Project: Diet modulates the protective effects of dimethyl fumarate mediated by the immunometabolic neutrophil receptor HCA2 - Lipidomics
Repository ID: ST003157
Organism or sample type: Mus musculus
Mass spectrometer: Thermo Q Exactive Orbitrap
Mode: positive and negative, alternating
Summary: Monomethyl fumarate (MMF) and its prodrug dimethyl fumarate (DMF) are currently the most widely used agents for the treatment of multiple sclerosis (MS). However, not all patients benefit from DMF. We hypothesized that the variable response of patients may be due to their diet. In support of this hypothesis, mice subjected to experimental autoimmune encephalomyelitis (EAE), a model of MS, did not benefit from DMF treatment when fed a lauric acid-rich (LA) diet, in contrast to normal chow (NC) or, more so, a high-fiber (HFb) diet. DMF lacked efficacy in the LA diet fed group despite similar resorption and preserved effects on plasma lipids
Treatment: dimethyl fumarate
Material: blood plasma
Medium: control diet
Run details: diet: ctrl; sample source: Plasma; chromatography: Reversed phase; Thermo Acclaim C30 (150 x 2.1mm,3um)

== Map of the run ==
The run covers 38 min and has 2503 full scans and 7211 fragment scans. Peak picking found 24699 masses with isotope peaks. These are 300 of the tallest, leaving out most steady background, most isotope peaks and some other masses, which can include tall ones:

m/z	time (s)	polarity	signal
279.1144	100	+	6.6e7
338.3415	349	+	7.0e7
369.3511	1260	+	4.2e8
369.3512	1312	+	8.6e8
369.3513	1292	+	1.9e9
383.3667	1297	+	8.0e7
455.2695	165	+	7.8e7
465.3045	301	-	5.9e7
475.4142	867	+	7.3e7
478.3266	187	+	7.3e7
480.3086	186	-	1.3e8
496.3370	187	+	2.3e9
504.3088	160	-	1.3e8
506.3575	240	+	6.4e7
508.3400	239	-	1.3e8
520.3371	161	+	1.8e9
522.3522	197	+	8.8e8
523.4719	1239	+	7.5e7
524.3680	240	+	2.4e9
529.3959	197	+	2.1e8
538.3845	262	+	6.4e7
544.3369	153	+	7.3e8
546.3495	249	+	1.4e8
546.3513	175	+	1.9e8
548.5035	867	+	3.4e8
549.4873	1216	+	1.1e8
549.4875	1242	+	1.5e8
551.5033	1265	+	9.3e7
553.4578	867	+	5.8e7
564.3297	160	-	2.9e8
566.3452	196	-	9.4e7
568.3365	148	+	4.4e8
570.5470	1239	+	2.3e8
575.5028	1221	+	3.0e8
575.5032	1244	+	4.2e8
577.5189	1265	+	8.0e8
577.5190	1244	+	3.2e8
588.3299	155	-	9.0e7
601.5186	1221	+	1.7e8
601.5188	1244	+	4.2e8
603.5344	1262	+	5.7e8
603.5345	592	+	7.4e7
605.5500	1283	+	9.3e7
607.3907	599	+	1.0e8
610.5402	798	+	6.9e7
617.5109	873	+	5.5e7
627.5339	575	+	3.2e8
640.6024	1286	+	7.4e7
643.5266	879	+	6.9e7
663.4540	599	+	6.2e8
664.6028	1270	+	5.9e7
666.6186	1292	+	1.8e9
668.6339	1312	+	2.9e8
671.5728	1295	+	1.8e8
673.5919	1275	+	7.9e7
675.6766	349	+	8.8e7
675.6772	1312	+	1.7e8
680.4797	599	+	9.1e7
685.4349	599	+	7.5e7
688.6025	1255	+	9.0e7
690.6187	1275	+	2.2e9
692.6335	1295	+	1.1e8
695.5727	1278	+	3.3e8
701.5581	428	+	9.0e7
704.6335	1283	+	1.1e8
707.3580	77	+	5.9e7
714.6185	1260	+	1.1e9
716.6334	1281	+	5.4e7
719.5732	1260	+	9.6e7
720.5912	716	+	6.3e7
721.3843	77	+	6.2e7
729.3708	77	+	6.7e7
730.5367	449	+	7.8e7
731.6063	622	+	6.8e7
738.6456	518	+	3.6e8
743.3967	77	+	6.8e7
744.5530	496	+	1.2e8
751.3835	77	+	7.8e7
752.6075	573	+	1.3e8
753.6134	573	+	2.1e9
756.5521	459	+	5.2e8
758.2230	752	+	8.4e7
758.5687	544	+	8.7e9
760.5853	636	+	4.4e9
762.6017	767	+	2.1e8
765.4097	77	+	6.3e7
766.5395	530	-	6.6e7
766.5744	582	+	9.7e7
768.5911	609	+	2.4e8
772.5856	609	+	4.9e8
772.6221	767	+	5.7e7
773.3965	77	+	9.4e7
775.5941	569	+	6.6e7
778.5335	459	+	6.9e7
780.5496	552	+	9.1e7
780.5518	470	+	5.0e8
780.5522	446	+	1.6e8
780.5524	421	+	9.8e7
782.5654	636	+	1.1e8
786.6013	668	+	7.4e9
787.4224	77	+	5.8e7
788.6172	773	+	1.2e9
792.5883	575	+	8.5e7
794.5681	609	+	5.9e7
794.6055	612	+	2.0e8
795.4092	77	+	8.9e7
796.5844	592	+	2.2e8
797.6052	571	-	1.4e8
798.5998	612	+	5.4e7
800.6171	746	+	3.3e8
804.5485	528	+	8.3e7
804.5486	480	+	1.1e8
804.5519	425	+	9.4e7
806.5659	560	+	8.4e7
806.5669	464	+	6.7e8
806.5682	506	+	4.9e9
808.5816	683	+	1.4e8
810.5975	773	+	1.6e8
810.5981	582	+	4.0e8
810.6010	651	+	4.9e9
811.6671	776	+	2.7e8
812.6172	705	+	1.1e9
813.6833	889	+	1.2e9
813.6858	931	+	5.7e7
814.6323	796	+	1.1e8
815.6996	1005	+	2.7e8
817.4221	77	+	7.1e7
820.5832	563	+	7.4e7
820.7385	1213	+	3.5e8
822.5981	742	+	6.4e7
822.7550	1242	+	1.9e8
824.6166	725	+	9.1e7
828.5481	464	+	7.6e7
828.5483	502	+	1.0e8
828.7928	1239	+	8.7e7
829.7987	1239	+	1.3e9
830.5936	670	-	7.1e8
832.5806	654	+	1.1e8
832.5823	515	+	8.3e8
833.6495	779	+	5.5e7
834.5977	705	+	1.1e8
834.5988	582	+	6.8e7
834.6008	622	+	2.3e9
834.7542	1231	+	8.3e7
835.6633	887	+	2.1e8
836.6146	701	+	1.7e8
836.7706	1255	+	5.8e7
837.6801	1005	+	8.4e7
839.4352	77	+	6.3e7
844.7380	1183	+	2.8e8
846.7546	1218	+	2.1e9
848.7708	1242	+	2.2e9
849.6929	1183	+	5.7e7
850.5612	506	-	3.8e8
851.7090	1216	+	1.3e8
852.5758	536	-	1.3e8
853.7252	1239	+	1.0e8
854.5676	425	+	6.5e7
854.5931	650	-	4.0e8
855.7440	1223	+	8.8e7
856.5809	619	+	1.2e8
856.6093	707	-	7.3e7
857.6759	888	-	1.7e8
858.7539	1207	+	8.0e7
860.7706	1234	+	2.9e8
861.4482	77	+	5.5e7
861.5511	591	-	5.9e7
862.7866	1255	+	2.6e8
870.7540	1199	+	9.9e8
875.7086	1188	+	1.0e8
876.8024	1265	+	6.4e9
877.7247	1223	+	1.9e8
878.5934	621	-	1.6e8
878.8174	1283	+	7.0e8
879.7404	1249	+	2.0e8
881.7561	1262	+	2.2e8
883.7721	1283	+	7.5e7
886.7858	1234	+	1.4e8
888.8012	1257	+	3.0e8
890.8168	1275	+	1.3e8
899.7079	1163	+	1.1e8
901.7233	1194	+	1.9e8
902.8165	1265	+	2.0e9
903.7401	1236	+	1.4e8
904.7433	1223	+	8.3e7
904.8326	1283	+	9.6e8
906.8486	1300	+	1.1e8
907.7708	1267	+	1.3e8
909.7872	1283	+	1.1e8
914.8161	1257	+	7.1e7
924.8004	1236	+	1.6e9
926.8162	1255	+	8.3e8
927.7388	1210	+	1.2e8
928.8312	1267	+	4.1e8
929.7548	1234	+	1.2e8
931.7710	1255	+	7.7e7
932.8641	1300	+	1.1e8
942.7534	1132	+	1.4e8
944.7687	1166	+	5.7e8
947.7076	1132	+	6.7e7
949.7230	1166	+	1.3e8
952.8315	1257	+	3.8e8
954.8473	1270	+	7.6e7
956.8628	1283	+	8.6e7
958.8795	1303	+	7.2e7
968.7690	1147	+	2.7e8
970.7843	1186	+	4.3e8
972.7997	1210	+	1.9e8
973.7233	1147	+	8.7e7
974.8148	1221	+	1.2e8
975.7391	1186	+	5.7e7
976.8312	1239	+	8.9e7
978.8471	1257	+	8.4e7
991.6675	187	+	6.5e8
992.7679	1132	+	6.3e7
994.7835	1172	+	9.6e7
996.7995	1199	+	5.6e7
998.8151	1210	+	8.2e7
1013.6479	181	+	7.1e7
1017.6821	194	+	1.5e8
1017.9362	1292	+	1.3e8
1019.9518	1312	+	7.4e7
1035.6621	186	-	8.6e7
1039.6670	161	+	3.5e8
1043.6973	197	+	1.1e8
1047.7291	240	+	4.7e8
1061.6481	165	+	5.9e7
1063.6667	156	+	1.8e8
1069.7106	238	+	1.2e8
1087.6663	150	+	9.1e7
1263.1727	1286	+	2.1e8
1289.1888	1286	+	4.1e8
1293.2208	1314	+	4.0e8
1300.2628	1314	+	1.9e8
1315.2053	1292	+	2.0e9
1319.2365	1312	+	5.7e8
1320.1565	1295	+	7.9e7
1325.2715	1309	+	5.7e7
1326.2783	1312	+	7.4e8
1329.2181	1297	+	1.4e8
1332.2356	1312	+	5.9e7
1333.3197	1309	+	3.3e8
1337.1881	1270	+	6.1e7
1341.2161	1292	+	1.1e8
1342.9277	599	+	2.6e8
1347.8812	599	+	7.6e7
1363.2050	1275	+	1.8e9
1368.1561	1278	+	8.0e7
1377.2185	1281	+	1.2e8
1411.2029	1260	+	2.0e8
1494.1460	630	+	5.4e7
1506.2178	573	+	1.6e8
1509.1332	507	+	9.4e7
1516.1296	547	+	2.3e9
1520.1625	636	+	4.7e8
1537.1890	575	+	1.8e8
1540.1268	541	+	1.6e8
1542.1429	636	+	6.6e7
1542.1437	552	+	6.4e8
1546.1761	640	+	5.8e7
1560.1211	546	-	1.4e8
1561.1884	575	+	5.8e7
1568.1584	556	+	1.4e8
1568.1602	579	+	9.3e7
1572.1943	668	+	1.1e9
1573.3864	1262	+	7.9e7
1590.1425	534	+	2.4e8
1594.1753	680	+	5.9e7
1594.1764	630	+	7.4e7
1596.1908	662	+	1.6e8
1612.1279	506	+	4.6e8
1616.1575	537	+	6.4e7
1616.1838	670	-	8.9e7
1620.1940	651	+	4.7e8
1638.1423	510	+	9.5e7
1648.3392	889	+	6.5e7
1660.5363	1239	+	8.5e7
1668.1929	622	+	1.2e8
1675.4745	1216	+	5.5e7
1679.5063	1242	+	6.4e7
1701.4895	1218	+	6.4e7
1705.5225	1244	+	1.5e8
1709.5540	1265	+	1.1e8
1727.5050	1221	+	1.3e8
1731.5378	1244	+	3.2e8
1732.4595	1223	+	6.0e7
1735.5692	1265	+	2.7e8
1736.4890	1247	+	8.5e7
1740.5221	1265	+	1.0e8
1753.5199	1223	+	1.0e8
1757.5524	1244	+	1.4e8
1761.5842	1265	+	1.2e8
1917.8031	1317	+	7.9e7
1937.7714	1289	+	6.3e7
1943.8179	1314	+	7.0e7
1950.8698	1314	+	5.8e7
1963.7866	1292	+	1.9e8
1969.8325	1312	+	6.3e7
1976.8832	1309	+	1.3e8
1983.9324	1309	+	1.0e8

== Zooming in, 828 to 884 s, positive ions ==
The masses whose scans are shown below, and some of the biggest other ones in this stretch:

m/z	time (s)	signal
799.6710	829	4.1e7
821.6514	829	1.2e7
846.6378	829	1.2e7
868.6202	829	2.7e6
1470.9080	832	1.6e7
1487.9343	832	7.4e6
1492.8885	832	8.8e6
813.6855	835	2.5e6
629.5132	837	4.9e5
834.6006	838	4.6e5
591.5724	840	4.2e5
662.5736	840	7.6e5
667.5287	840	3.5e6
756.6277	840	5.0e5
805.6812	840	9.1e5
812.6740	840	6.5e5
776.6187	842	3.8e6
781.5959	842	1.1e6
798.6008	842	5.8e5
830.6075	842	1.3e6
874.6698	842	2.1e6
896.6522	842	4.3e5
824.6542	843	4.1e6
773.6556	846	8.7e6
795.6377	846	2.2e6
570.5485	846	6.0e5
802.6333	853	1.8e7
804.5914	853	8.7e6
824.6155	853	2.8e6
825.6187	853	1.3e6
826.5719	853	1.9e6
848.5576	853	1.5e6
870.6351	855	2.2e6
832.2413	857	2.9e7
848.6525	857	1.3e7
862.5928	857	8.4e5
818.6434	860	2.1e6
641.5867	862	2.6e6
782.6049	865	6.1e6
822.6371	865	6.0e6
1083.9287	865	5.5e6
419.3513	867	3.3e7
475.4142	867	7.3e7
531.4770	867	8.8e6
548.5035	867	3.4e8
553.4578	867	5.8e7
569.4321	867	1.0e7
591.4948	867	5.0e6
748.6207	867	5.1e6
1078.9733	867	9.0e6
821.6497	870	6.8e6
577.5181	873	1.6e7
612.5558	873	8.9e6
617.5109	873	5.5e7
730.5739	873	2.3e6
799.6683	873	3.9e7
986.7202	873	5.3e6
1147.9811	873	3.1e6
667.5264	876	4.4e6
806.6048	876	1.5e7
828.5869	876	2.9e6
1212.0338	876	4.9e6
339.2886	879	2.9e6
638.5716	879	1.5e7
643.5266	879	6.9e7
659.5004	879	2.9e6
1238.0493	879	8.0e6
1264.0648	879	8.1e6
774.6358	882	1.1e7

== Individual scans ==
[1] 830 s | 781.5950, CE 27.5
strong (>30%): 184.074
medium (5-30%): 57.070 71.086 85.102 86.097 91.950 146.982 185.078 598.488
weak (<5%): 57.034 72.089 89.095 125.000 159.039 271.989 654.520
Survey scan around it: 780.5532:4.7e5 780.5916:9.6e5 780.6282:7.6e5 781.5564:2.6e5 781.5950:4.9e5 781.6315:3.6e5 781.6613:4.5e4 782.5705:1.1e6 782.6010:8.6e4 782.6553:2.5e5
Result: Best ion formula, uncertain: C45H83NO7P+. The spectrum may be mixed.

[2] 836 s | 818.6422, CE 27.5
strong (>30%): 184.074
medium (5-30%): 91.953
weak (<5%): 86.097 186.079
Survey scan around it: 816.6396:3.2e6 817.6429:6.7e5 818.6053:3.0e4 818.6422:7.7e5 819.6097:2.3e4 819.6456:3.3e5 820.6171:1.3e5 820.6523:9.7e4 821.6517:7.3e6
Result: The ion is C47H90NNaO6P+. Another ion of the same compound would help confirm this. (p = 0.91)

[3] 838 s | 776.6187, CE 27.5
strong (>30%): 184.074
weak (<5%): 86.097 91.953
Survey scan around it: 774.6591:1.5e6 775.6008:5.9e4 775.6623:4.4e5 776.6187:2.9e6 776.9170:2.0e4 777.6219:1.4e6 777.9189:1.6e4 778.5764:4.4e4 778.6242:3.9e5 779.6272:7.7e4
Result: [M+H]+ of PC 35:0, C43H86NO8P (rule-based lipid annotation). Sum composition; the individual chains are not resolved.
Fragment ions: 184.074 C5H15NO4P+

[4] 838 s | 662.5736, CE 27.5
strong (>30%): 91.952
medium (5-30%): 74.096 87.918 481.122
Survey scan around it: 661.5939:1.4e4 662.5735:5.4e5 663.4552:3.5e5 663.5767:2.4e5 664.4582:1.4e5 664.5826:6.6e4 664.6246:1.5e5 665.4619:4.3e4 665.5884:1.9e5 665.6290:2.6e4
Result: Best ion formula, uncertain: C41H76NO5+. This scan alone may not settle the call. Much of the strong signal is not assigned to this ion.

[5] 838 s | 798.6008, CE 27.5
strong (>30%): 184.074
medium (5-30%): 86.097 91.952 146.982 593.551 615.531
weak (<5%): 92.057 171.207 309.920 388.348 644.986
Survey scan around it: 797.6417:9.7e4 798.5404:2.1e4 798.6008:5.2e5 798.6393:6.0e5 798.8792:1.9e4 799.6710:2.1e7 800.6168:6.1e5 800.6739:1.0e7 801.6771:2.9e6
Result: Comes out with scan 3, and the two masses fit one molecule, C43H86NO8P, as [M+H]+ there and [M+Na]+ here. Going by this scan only: Likely formula C45H84NO8P ([M+H]+, ion C45H85NO8P+). (p = 0.97).
Fragment ions: 86.097 C5H12N+; 184.074 C5H15NO4P+; 593.551 C38H73O4+

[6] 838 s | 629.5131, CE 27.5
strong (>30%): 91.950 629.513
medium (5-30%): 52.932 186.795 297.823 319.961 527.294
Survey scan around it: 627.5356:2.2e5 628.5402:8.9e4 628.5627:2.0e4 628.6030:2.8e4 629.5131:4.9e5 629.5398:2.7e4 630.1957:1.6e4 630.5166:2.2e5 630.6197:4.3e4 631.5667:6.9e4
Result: Reads as inorganic or metal-containing ion. (p = 0.65)

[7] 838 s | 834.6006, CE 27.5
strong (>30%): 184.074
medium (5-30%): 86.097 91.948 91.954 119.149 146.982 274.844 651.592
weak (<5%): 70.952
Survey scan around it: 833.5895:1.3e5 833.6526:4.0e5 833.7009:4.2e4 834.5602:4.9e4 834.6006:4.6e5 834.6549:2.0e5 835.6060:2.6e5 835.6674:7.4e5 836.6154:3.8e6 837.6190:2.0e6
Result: Likely the lipid PC 40:6 (C48H84NO8P, [M+H]+). This scan alone may not settle the call. (p = 0.75).
Fragment ions: 86.097 C5H12N+; 184.074 C5H15NO4P+; 651.592 C41H79O5+ (loss of C7H6NO3P)

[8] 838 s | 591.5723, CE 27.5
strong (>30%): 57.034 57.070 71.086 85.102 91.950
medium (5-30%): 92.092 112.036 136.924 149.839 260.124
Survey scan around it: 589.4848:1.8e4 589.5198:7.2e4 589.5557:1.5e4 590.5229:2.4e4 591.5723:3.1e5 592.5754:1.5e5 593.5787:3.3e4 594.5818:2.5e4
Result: Low-mass fragments fit 85.102 C6H13+, 71.086 C5H11+, 57.070 C4H9+, 57.034 C3H5O+. Ranked ion formulas (unconfirmed): C39H75O3+ 0.45. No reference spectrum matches.

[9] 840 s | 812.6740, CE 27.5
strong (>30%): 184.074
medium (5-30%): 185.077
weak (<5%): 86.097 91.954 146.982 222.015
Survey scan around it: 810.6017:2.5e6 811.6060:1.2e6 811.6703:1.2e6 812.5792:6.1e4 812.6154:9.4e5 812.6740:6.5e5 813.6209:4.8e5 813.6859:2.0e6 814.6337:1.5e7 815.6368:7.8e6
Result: Likely the lipid SM 42:3;O2 (C47H91N2O6P, [M+H]+). The selected precursor is its M+1 isotope peak. (p = 0.82) The spectrum may be mixed.

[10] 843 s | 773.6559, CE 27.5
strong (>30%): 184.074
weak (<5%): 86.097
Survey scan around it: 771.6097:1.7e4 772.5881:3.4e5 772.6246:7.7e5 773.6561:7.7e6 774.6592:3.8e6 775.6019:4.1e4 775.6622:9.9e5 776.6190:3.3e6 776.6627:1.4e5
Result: [M+H]+ of SM 39:1;O2, C44H89N2O6P. (p = 0.97).
Fragment ions: 184.074 C5H15NO4P+

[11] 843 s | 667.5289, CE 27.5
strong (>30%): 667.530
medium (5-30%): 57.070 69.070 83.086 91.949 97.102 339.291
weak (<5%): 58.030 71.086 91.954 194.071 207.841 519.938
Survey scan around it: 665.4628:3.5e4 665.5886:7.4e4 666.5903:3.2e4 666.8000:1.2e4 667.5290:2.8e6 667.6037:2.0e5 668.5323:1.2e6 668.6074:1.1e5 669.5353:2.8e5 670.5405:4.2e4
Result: Best ion formula, uncertain: C41H72NaO5+.
Fragment ions: 57.070 C4H9+; 69.070 C5H9+; 71.086 C5H11+; 83.086 C6H11+; 97.102 C7H13+; 339.291 C21H39O3+; 667.530 C41H72NaO5+ (precursor)

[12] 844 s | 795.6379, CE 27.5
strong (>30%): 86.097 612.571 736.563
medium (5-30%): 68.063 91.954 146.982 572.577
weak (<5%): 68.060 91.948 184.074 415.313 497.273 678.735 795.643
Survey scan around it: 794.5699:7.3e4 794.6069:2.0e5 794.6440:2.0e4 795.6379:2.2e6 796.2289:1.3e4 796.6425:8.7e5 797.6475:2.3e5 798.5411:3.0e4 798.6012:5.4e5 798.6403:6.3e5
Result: Comes out with scan 10, and together they fit one molecule, C44H89N2O6P, as [M+H]+ there and [M+Na]+ here. Likely the lipid SM 39:1;O2 (C44H89N2O6P, [M+Na]+). (p = 0.80).
Fragment ions: 86.097 C5H12N+; 146.982 C2H5NaO4P+; 736.563 C41H80NNaO6P+ (loss of C3H9N); 795.643 C44H89N2NaO6P+ (precursor)

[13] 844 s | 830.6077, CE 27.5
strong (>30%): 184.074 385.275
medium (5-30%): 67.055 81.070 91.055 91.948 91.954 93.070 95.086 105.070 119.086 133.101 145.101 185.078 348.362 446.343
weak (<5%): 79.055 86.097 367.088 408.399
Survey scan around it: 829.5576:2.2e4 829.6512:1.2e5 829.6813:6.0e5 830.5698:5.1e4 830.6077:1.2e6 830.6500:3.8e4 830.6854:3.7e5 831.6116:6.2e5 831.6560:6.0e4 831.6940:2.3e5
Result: The ion is C49H85NO7P+. (p = 0.99).
Fragment ions: 67.055 C5H7+; 79.055 C6H7+; 81.070 C6H9+; 91.055 C7H7+; 93.070 C7H9+; 95.086 C7H11+; 105.070 C8H9+; 119.086 C9H11+; 133.101 C10H13+; 145.101 C11H13+; 184.074 C5H15NO4P+; 348.362 C24H46N+

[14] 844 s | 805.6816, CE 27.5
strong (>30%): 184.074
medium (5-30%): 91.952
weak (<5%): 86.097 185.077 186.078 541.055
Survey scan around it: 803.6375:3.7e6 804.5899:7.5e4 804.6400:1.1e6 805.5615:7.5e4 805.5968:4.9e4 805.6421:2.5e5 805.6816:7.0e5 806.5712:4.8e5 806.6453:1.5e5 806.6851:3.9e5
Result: Best ion formula, uncertain: C45H94N2O7P+. (p = 0.74).
Fragment ions: 86.097 C5H12N+; 184.074 C5H15NO4P+

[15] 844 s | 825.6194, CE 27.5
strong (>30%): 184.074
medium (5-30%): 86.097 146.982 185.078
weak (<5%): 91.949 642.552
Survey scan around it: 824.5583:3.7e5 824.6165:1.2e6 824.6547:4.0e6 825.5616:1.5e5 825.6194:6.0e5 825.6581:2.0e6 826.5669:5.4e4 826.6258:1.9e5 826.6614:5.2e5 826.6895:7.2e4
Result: Best ion formula, uncertain: C47H87NO8P+. The spectrum may be mixed.

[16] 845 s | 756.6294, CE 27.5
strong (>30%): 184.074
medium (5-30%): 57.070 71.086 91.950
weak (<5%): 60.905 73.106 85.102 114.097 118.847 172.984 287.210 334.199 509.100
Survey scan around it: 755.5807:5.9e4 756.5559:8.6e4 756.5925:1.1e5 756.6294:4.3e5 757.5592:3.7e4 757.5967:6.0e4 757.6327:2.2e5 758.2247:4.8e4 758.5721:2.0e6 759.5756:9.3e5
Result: Best ion formula, uncertain: C44H87NO6P+. (p = 0.79).
Fragment ions: 57.070 C4H9+; 71.086 C5H11+; 184.074 C5H15NO4P+

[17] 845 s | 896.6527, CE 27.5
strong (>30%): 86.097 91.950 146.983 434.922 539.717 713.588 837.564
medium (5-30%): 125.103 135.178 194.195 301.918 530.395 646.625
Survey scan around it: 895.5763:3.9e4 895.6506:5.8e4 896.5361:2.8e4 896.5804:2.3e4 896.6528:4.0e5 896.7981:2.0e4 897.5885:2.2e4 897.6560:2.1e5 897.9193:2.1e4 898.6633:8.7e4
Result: Best ion formula, uncertain: C52H92NNaO7P+. This scan alone may not settle the call.

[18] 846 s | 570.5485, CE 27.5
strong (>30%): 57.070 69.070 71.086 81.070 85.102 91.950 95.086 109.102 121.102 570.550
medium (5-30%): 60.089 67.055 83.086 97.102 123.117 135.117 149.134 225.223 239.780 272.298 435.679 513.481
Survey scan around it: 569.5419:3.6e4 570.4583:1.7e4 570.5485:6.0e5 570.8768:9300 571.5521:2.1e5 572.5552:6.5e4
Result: Low-mass fragments fit 149.134 C11H17+, 135.117 C10H15+, 123.117 C9H15+, 121.102 C9H13+, 109.102 C8H13+, 97.102 C7H13+, 95.086 C7H11+, 85.102 C6H13+, 83.086 C6H11+, 81.070 C6H9+, 71.086 C5H11+, 69.070 C5H9+, 67.055 C5H7+, 57.070 C4H9+. Ranked ion formulas (unconfirmed): C35H72NO4+ 0.45. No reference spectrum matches.

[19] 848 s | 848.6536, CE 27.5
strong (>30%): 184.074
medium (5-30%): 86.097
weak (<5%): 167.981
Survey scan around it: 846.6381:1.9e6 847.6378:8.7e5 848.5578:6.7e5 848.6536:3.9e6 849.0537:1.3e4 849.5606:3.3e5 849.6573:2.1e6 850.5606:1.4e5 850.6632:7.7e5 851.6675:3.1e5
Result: Lipid: PC O-42:6 (C50H90NO7P, [M+H]+).
Fragment ions: 86.097 C5H12N+; 184.074 C5H15NO4P+

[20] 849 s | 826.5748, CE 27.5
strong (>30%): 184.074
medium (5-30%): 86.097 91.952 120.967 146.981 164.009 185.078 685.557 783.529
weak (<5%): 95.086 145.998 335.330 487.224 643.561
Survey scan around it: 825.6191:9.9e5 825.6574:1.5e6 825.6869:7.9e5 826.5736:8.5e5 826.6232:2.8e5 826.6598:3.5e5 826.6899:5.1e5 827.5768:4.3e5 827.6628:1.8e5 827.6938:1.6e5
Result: Best ion formula, uncertain: C47H82NNaO7P+. Another ion of the same compound would help confirm this. (p = 0.85) The spectrum may be mixed.
Fragment ions: 86.097 C5H12N+; 146.981 C2H5NaO4P+; 164.009 C2H8NNaO4P+; 487.224 C25H37NaO6P+; 783.529 C45H77NaO7P+ (loss of C2H5N)

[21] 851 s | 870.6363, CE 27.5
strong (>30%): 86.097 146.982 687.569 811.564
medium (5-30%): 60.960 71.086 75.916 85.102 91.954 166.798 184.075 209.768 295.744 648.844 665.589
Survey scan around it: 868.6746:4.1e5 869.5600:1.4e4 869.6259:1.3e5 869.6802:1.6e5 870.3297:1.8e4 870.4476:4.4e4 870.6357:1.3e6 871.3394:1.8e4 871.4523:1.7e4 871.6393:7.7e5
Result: Elutes with scan 19, and together they fit one molecule, C50H90NO7P, as [M+H]+ there and [M+Na]+ here. Likely the lipid PC O-42:6 (C50H90NO7P, [M+Na]+). Another ion of the same compound would help confirm this. (p = 0.75).
Fragment ions: 71.086 C5H11+; 85.102 C6H13+; 86.097 C5H12N+; 146.982 C2H5NaO4P+; 811.564 C47H81NaO7P+ (loss of C3H9N)

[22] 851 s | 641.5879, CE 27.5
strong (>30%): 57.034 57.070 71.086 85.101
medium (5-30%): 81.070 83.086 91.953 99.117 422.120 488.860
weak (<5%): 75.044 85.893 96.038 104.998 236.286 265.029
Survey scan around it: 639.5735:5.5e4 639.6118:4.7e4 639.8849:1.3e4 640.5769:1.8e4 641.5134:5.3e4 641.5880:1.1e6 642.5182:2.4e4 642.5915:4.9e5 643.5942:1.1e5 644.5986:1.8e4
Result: Ranked ion formulas (unconfirmed): C43H77O3+ 0.83. Top candidate: [M+H]+ of C43H76O3. If C43H77O3+: peaks explained: 99.117 C7H15+, 85.101 C6H13+, 83.086 C6H11+, 81.070 C6H9+, 75.044 C3H7O2+, 71.086 C5H11+, 57.070 C4H9+, 57.034 C3H5O+. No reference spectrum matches.

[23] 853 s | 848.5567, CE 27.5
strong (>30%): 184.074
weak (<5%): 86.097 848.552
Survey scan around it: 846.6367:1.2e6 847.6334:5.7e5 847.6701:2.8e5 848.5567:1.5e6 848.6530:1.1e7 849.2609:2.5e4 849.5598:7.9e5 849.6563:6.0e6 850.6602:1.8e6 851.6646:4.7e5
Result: Likely the lipid PC 38:4 (C46H84NO8P, [M+K]+). Another ion of the same compound would help confirm this. (p = 0.76) The spectrum may be mixed.
Fragment ions: 86.097 C5H12N+; 848.552 C46H84KNO8P+ (precursor)

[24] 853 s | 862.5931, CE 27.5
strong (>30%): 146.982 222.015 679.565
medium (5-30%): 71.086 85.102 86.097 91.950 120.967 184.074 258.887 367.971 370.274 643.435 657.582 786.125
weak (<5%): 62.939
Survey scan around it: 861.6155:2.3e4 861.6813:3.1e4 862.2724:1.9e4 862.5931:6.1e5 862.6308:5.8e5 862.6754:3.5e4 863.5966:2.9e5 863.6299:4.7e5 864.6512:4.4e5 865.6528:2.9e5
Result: Low-mass fragments fit 86.097 C5H12N+, 85.102 C6H13+, 71.086 C5H11+. No confident formula. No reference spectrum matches. The spectrum may be mixed.

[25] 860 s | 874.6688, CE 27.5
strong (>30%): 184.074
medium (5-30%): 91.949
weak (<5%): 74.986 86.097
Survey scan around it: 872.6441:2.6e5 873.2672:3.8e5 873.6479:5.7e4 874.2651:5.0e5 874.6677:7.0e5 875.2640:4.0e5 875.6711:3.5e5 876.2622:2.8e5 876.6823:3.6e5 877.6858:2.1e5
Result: [M+H]+ of PC O-44:7, C52H92NO7P. (p = 0.90).
Fragment ions: 86.097 C5H12N+; 184.074 C5H15NO4P+

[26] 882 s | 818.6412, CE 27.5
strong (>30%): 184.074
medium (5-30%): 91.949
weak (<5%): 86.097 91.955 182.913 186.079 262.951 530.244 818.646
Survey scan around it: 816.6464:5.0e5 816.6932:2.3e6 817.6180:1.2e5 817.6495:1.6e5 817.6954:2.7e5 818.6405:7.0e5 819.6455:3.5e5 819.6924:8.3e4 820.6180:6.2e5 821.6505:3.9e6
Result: The ion is C47H90NNaO6P+. Another ion of the same compound would help confirm this. (p = 0.97)

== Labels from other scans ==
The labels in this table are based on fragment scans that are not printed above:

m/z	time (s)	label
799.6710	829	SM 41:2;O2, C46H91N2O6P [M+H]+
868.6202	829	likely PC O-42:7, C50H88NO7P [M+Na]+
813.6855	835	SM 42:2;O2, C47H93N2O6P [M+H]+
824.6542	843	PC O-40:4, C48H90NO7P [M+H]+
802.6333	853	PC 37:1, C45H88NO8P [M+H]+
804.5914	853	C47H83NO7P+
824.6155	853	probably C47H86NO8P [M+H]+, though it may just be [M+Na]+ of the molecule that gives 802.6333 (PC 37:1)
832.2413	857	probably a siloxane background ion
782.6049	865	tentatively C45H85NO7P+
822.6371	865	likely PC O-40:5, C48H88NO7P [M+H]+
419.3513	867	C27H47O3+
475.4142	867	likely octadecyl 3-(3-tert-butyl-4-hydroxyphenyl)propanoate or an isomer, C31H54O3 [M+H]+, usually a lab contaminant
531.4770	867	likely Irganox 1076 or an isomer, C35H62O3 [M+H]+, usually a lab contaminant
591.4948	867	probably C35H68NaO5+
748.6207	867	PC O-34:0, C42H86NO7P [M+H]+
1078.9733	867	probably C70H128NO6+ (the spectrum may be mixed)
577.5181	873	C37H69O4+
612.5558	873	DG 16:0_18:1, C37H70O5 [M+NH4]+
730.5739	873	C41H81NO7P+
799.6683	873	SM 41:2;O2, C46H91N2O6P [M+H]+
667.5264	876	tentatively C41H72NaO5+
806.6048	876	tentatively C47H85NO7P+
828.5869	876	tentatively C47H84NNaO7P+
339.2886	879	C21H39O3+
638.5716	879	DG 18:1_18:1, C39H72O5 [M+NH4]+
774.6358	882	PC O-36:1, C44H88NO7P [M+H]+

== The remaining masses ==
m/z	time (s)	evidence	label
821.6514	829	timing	probably [M+Na]+ of the molecule that gives 799.6710 (SM 41:2;O2)
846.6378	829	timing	probably [M+H]+ of the molecule that gives 868.6202 (likely PC O-42:7)
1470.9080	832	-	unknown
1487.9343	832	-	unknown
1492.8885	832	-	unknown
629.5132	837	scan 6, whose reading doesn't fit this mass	unknown
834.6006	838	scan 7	likely PC 40:6, C48H84NO8P [M+H]+
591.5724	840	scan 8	unknown
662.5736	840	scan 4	tentatively C41H76NO5+ (the spectrum may be mixed)
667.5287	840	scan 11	tentatively C41H72NaO5+
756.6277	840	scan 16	tentatively C44H87NO6P+
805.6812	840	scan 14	tentatively C45H94N2O7P+
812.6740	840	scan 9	perhaps an isotope peak of C47H92N2O6P+
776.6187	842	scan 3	PC 35:0, C43H86NO8P [M+H]+
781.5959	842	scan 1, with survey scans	probably an isotope peak of 780.5925
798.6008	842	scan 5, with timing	probably C45H84NO8P [M+H]+, though it may just be [M+Na]+ of the molecule that gives 776.6187 (PC 35:0)
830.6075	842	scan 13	C49H85NO7P+
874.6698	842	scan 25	PC O-44:7, C52H92NO7P [M+H]+
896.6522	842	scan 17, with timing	probably [M+Na]+ of the molecule that gives 874.6698 (PC O-44:7)
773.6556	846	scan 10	SM 39:1;O2, C44H89N2O6P [M+H]+
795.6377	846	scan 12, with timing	probably [M+Na]+ of the molecule that gives 773.6556 (SM 39:1;O2)
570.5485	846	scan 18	unknown
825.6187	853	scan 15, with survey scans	probably an isotope peak of 824.6155
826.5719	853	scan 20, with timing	probably [M+Na]+ of the molecule that gives 804.5914 (C47H82NO7P)
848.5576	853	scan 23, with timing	likely PC 38:4, C46H84NO8P [M+K]+ (the spectrum may be mixed), though it may just be [M+2Na-H]+ of the molecule that gives 804.5914 (C47H82NO7P)
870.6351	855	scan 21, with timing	probably [M+Na]+ of the molecule that gives 848.6525 (PC O-42:6)
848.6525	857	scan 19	PC O-42:6, C50H90NO7P [M+H]+
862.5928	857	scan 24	unknown
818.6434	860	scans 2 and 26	probably C47H90NNaO6P+
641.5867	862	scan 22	unknown
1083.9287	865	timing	probably [2M+Na]+ of the molecule that gives 531.4770 (likely Irganox 1076 or an isomer), usually a lab contaminant
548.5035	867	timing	probably [M+NH4]+ of the molecule that gives 531.4770 (likely Irganox 1076 or an isomer), usually a lab contaminant
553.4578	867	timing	probably [M+Na]+ of the molecule that gives 531.4770 (likely Irganox 1076 or an isomer), usually a lab contaminant
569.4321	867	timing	probably [M+K]+ of the molecule that gives 531.4770 (likely Irganox 1076 or an isomer), usually a lab contaminant
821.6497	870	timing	probably [M+Na]+ of the molecule that gives 799.6683 (SM 41:2;O2)
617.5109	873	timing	probably [M+Na]+ of the molecule that gives 612.5558 (DG 16:0_18:1)
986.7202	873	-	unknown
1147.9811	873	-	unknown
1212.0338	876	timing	probably [2M+Na]+ of the molecule that gives 612.5558 (DG 16:0_18:1)
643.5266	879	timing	probably [M+Na]+ of the molecule that gives 638.5716 (DG 18:1_18:1)
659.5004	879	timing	probably [M+K]+ of the molecule that gives 638.5716 (DG 18:1_18:1)
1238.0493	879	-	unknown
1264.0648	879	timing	probably [2M+Na]+ of the molecule that gives 638.5716 (DG 18:1_18:1)

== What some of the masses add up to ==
- At 829 s, 2 masses probably come from one molecule, SM 41:2;O2 (C46H91N2O6P): 799.6710 [M+H]+ and 821.6514 [M+Na]+.
- At 829 s, 2 masses probably come from one molecule, likely PC O-42:7 (C50H88NO7P): 868.6202 [M+Na]+ and 846.6378 [M+H]+.
- At 842 s, 2 masses probably come from one molecule, PC O-44:7 (C52H92NO7P): 874.6698 [M+H]+ and 896.6522 [M+Na]+.
- At 846 s, 2 masses probably come from one molecule, SM 39:1;O2 (C44H89N2O6P): 773.6556 [M+H]+ and 795.6377 [M+Na]+.
- At 853 s, 2 masses probably come from one molecule, C47H82NO7P: 804.5914 [M+H]+ and 826.5719 [M+Na]+.
- At 857 s, 2 masses probably come from one molecule, PC O-42:6 (C50H90NO7P): 848.6525 [M+H]+ and 870.6351 [M+Na]+.
- At 867 s, 5 masses probably come from one molecule, likely Irganox 1076 or an isomer (C35H62O3), usually a lab contaminant: 531.4770 [M+H]+, 553.4578 [M+Na]+, 548.5035 [M+NH4]+, 569.4321 [M+K]+ and 1083.9287 [2M+Na]+.
- At 873 s, 2 masses probably come from one molecule, SM 41:2;O2 (C46H91N2O6P): 799.6683 [M+H]+ and 821.6497 [M+Na]+.
- At 873 s, 3 masses probably come from one molecule, DG 16:0_18:1 (C37H70O5): 612.5558 [M+NH4]+, 617.5109 [M+Na]+ and 1212.0338 [2M+Na]+.
- At 879 s, 4 masses probably come from one molecule, DG 18:1_18:1 (C39H72O5): 638.5716 [M+NH4]+, 643.5266 [M+Na]+, 659.5004 [M+K]+ and 1264.0648 [2M+Na]+.